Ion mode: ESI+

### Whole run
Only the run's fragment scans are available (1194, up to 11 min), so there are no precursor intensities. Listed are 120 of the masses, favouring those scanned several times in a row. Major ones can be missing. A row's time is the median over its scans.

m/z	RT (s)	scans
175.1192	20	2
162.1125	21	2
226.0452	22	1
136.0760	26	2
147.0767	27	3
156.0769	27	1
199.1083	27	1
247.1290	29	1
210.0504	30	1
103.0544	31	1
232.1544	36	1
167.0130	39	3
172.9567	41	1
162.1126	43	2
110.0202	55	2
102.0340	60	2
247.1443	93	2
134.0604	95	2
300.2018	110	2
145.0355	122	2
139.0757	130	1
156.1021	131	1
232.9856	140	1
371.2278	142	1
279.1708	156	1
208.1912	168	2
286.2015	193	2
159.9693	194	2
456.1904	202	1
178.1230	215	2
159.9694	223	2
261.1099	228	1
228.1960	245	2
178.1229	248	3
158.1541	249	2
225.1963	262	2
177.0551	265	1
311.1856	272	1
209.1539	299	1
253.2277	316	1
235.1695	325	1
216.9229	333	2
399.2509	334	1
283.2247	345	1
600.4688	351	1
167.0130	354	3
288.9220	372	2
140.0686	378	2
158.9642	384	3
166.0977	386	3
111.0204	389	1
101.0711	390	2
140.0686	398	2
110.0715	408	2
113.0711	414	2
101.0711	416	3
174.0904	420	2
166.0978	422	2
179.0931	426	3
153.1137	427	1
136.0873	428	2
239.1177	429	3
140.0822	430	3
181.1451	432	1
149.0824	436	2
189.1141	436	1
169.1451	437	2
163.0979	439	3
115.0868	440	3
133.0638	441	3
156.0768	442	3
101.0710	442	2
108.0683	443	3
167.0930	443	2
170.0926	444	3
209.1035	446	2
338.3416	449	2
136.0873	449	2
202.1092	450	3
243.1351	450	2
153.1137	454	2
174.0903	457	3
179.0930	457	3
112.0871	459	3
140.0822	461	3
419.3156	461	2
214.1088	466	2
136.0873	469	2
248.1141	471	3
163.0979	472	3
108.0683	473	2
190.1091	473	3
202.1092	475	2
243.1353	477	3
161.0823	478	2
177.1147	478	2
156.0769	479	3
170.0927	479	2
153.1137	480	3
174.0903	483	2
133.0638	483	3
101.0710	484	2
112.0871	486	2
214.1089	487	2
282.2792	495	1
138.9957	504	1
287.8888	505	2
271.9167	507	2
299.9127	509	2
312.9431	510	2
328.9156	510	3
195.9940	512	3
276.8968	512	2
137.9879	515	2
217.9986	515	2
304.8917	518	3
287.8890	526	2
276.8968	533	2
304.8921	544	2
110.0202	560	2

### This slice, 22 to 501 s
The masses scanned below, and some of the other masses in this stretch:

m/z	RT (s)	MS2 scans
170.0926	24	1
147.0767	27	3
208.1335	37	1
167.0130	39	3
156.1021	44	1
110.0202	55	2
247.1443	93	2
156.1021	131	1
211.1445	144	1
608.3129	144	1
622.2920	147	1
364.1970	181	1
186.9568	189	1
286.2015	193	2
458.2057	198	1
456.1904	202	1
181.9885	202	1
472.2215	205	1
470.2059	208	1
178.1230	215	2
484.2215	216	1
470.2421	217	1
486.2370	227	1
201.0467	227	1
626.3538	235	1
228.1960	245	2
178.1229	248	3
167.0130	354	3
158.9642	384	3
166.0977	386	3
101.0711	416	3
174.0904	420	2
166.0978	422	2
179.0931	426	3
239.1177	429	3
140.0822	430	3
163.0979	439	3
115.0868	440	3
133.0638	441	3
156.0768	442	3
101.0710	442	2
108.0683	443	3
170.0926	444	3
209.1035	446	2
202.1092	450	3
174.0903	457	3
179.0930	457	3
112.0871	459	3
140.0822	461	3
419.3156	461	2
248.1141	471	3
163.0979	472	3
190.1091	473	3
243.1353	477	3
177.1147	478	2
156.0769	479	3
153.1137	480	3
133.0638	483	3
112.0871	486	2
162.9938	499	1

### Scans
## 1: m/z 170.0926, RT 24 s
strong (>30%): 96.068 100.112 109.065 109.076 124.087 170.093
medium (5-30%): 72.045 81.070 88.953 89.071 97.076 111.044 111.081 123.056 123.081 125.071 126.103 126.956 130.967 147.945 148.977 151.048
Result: C7H12N3O2+; most likely C7H11N3O2 as [M+H]+. No structure assigned. Class: Carboxylic acids and derivatives.
Structure candidates, most likely first: 1-Methyl-L-histidine, Cn1cnc(CC(N)C(=O)O)c1 as [M+H]+: 27%; 3-methylhistidine, C[n+]1c[nH]cc1CC(N)C(=O)O as [M+H]+: 20%; none of these: 53%
Annotated peaks: 72.045: C3H6NO+; 81.070: C6H9+; 89.071: C3H9N2O+; 97.076: C5H9N2+; 109.076: C6H9N2+; 111.044: C6H7O2+; 123.056: C6H7N2O+; 124.087: C6H10N3+; 125.071: C6H9N2O+; 126.103: C6H12N3+; 170.093: C7H12N3O2+ (precursor)

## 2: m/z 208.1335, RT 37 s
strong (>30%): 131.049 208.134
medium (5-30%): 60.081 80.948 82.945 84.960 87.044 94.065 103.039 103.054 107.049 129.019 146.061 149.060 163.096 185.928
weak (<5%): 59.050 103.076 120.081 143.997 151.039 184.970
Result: The ion is C12H18NO2+.
Annotated peaks: 59.050: C3H7O+; 60.081: C3H10N+; 87.044: C4H7O2+; 94.065: C6H8N+; 103.054: C8H7+; 103.076: C5H11O2+; 107.049: C7H7O+; 120.081: C8H10N+; 131.049: C9H7O+; 146.061: C9H8NO+; 149.060: C9H9O2+; 208.134: C12H18NO2+ (precursor)

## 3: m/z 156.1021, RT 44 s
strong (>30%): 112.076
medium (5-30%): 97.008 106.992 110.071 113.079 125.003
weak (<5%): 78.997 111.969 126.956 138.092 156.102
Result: The ion is C8H14NO2+.
Structure candidates for C8H13NO2 [M+H]+, most likely first: 2-(7-oxoazepan-2-yl)acetaldehyde, O=CCC1CCCCC(=O)N1: 7%; 2-[(2S,4S)-4-methyl-6-oxopiperidin-2-yl]acetaldehyde, CC1CC(=O)NC(CC=O)C1: 4%; none of these: 89%
Annotated peaks: 112.076: C6H10NO+; 156.102: C8H14NO2+ (precursor)

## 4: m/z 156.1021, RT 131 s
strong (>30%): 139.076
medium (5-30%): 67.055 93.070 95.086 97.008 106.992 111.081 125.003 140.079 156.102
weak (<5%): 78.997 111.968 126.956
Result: The ion is C8H14NO2+.
Annotated peaks: 67.055: C5H7+; 93.070: C7H9+; 95.086: C7H11+; 111.081: C7H11O+; 139.076: C8H11O2+; 156.102: C8H14NO2+ (precursor)

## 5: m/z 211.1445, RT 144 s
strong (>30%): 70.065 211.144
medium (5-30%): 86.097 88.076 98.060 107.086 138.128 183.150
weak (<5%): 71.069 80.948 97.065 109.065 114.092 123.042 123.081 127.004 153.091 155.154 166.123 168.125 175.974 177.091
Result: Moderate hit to Cyclo(proline-leucine), CC(C)CC1N=C(O)C2CCCN2C1=O; C11H18N2O2 as [M+H]+. The formula is firmer than the structure. (Organic acids and derivatives / Carboxylic acids and derivatives).
Annotated peaks: 70.065: C4H8N+; 86.097: C5H12N+; 98.060: C5H8NO+; 114.092: C6H12NO+; 138.128: C9H16N+; 155.154: C9H19N2+; 183.150: C10H19N2O+; 211.144: C11H19N2O2+ (precursor)

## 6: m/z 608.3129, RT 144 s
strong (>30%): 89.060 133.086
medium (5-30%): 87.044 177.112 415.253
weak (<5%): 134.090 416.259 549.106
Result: C24H50NO16+; most likely C24H46O16 as [M+NH4]+. No structure assigned. Class: Organooxygen compounds.
Structure candidates for C24H46O16 [M+NH4]+, most likely first: O=C(O)C1OC(OCCOCCOCCOCCOCCOCCOCCOCCOCCO)C(O)C(O)C1O (in silico): 12%; none of these: 88%
Annotated peaks: 87.044: C4H7O2+; 89.060: C4H9O2+; 133.086: C6H13O3+; 177.112: C8H17O4+; 415.253: C18H39O10+

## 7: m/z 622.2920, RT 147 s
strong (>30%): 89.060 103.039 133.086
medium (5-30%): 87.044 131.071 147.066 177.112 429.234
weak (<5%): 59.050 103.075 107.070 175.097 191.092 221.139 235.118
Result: C24H48NO17+; most likely C24H44O17 as [M+NH4]+. No structure assigned. Class: Organooxygen compounds.
Structure candidates for C24H44O17 [M+NH4]+, most likely first: O=C(COCCOCCOCCOCCOCCOCCOCCOCCO)OC1OC(C(=O)O)C(O)C(O)C1O (in silico): 14%; none of these: 86%
Annotated peaks: 59.050: C3H7O+; 87.044: C4H7O2+; 89.060: C4H9O2+; 103.039: C4H7O3+; 103.075: C5H11O2+; 131.071: C6H11O3+; 133.086: C6H13O3+; 147.066: C6H11O4+; 175.097: C8H15O4+; 177.112: C8H17O4+; 235.118: C10H19O6+; 429.234: C18H37O11+

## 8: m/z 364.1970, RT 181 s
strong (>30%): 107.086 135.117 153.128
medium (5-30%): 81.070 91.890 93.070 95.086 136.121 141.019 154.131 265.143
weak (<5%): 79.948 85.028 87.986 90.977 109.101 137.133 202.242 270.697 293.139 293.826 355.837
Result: C16H30NO8+; most likely C16H26O8 as [M+NH4]+. No structure assigned. Class: Organooxygen compounds.
Annotated peaks: 81.070: C6H9+; 85.028: C4H5O2+; 93.070: C7H9+; 95.086: C7H11+; 107.086: C8H11+; 135.117: C10H15+; 137.133: C10H17+; 141.019: C6H5O4+; 153.128: C10H17O+; 265.143: C15H21O4+; 293.139: C16H21O5+

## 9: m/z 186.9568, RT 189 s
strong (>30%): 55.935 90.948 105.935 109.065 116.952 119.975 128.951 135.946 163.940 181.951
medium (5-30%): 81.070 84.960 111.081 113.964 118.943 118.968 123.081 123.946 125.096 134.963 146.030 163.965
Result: Reads as inorganic or metal-containing ion.

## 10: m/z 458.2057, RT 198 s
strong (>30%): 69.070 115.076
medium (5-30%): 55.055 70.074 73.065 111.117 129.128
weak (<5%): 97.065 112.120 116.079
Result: Tentative formulas, best first: C18H36NO10S+, score 0.20. By mass alone: 129.128 C8H17O+, 115.076 C6H11O2+, 111.117 C8H15+, 73.065 C4H9O+, 69.070 C5H9+, 55.055 C4H7+.

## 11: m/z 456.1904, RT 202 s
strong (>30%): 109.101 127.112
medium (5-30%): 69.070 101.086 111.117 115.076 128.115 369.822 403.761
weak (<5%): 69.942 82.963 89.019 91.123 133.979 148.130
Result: Tentative formulas, best first: C20H31N3O7P+, score 0.13. By mass alone: 127.112 C8H15O+, 115.076 C6H11O2+, 111.117 C8H15+, 109.101 C8H13+, 69.070 C5H9+.

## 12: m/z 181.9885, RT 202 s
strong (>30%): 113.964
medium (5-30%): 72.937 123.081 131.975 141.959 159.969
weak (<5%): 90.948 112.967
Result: Reads as inorganic or metal-containing ion.

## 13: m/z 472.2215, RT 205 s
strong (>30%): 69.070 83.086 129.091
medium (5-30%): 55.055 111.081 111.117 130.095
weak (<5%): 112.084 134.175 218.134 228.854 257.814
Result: Tentative formulas, best first: C19H38NO10S+, score 0.21. By mass alone: 129.091 C7H13O2+, 111.117 C8H15+, 111.081 C7H11O+, 83.086 C6H11+, 69.070 C5H9+, 55.055 C4H7+.

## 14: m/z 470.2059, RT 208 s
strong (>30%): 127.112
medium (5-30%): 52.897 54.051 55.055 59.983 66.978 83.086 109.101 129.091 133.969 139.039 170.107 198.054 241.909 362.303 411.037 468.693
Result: Tentative formulas, best first: C19H36NO10S+, score 0.54. Under C19H36NO10S+: fragment formulas: 139.039 C7H7O3+, 129.091 C7H13O2+, 127.112 C8H15O+, 109.101 C8H13+, 83.086 C6H11+, 55.055 C4H7+.

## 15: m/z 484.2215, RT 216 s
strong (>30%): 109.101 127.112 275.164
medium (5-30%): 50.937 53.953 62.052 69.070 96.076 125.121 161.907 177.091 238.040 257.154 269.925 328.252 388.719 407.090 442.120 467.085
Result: Tentative formulas, best first: C22H35N3O7P+, score 0.29. By mass alone: 127.112 C8H15O+, 109.101 C8H13+, 69.070 C5H9+.

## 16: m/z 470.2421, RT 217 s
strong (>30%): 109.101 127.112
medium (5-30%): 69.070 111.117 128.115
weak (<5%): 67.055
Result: By mass alone: 127.112 C8H15O+, 111.117 C8H15+, 109.101 C8H13+, 69.070 C5H9+.

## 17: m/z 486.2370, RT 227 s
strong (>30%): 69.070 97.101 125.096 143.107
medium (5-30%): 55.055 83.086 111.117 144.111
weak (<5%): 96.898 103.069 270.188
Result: Tentative formulas, best first: C22H37N3O7P+, score 0.16. By mass alone: 143.107 C8H15O2+, 125.096 C8H13O+, 111.117 C8H15+, 97.101 C7H13+, 83.086 C6H11+, 69.070 C5H9+, 55.055 C4H7+.

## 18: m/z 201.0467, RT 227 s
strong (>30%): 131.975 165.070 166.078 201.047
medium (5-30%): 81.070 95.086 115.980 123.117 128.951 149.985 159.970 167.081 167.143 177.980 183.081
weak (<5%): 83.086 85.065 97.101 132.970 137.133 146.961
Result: The ion is C13H10Cl+.

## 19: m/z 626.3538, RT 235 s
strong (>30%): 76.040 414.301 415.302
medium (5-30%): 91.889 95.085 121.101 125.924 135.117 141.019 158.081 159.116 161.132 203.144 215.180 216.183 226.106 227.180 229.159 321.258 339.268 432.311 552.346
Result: C32H52NO11+; most likely C32H51NO11 as [M+H]+. No structure assigned. Class: Steroids and steroid derivatives.
Structure candidates for C32H51NO11 [M+H]+, most likely first: Glycochenodeoxycholic acid 3-glucuronide, CC(CCC(=O)NCC(=O)O)C1CCC2C3C(O)CC4CC(OC5OC(C(=O)O)C(O)C(O)C5O)CCC4(C)C3CCC12C: 17%; CC(CCC(=O)NCC(=O)O)C1CCC2C3CCC4CC(OC5OC(C(=O)O)C(O)C(O)C5O)CCC4(C)C3CC(O)C12C (in silico): 12%; none of these: 71%
Annotated peaks: 76.040: C2H6NO2+; 95.085: C7H11+; 121.101: C9H13+; 135.117: C10H15+; 141.019: C6H5O4+; 158.081: C7H12NO3+; 159.116: C12H15+; 161.132: C12H17+; 203.144: C14H19O+; 215.180: C16H23+; 227.180: C17H23+; 229.159: C16H21O+; 321.258: C24H33+; 339.268: C24H35O+; 414.301: C26H40NO3+; 432.311: C26H42NO4+

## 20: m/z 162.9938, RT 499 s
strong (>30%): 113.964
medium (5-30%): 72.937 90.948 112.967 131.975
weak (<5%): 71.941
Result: Reads as inorganic or metal-containing ion.

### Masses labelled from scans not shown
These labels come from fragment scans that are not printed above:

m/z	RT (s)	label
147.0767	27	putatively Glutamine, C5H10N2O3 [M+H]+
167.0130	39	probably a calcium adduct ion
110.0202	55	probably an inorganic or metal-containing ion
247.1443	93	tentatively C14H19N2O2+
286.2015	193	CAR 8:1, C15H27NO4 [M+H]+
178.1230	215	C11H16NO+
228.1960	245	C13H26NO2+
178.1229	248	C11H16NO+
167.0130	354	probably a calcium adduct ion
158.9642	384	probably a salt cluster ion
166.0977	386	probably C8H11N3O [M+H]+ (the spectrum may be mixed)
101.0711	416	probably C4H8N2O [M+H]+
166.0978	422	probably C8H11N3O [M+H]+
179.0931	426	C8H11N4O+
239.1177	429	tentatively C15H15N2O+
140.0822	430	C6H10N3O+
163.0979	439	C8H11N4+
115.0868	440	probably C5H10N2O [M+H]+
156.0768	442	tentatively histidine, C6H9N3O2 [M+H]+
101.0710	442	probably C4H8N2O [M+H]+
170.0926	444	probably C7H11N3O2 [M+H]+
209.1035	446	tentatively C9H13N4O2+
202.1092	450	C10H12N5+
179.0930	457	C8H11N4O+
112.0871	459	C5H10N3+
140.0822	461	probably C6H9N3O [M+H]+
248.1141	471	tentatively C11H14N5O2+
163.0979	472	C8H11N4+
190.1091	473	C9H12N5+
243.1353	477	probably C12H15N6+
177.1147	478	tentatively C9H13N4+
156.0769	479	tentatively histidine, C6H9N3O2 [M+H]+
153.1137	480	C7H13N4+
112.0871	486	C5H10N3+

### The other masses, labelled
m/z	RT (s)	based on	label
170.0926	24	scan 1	probably C7H11N3O2 [M+H]+
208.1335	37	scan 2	C12H18NO2+
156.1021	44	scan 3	C8H14NO2+
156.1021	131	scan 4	C8H14NO2+
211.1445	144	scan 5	tentatively Cyclo(proline-leucine) or an isomer, C11H18N2O2 [M+H]+
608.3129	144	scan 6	probably C24H46O16 [M+NH4]+
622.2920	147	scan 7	probably C24H44O17 [M+NH4]+
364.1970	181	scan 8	probably C16H26O8 [M+NH4]+
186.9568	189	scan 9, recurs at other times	probably an inorganic or metal-containing ion (perhaps background, or a peak's tail)
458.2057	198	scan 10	not assigned
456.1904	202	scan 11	not assigned
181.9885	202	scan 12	probably an inorganic or metal-containing ion
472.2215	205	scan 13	not assigned
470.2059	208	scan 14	not assigned
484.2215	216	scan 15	not assigned
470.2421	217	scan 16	not assigned
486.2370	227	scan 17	not assigned
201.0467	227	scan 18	probably C13H10Cl+
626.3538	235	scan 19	probably C32H51NO11 [M+H]+
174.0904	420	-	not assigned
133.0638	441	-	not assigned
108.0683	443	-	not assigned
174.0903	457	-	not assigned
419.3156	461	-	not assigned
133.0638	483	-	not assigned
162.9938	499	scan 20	probably an inorganic or metal-containing ion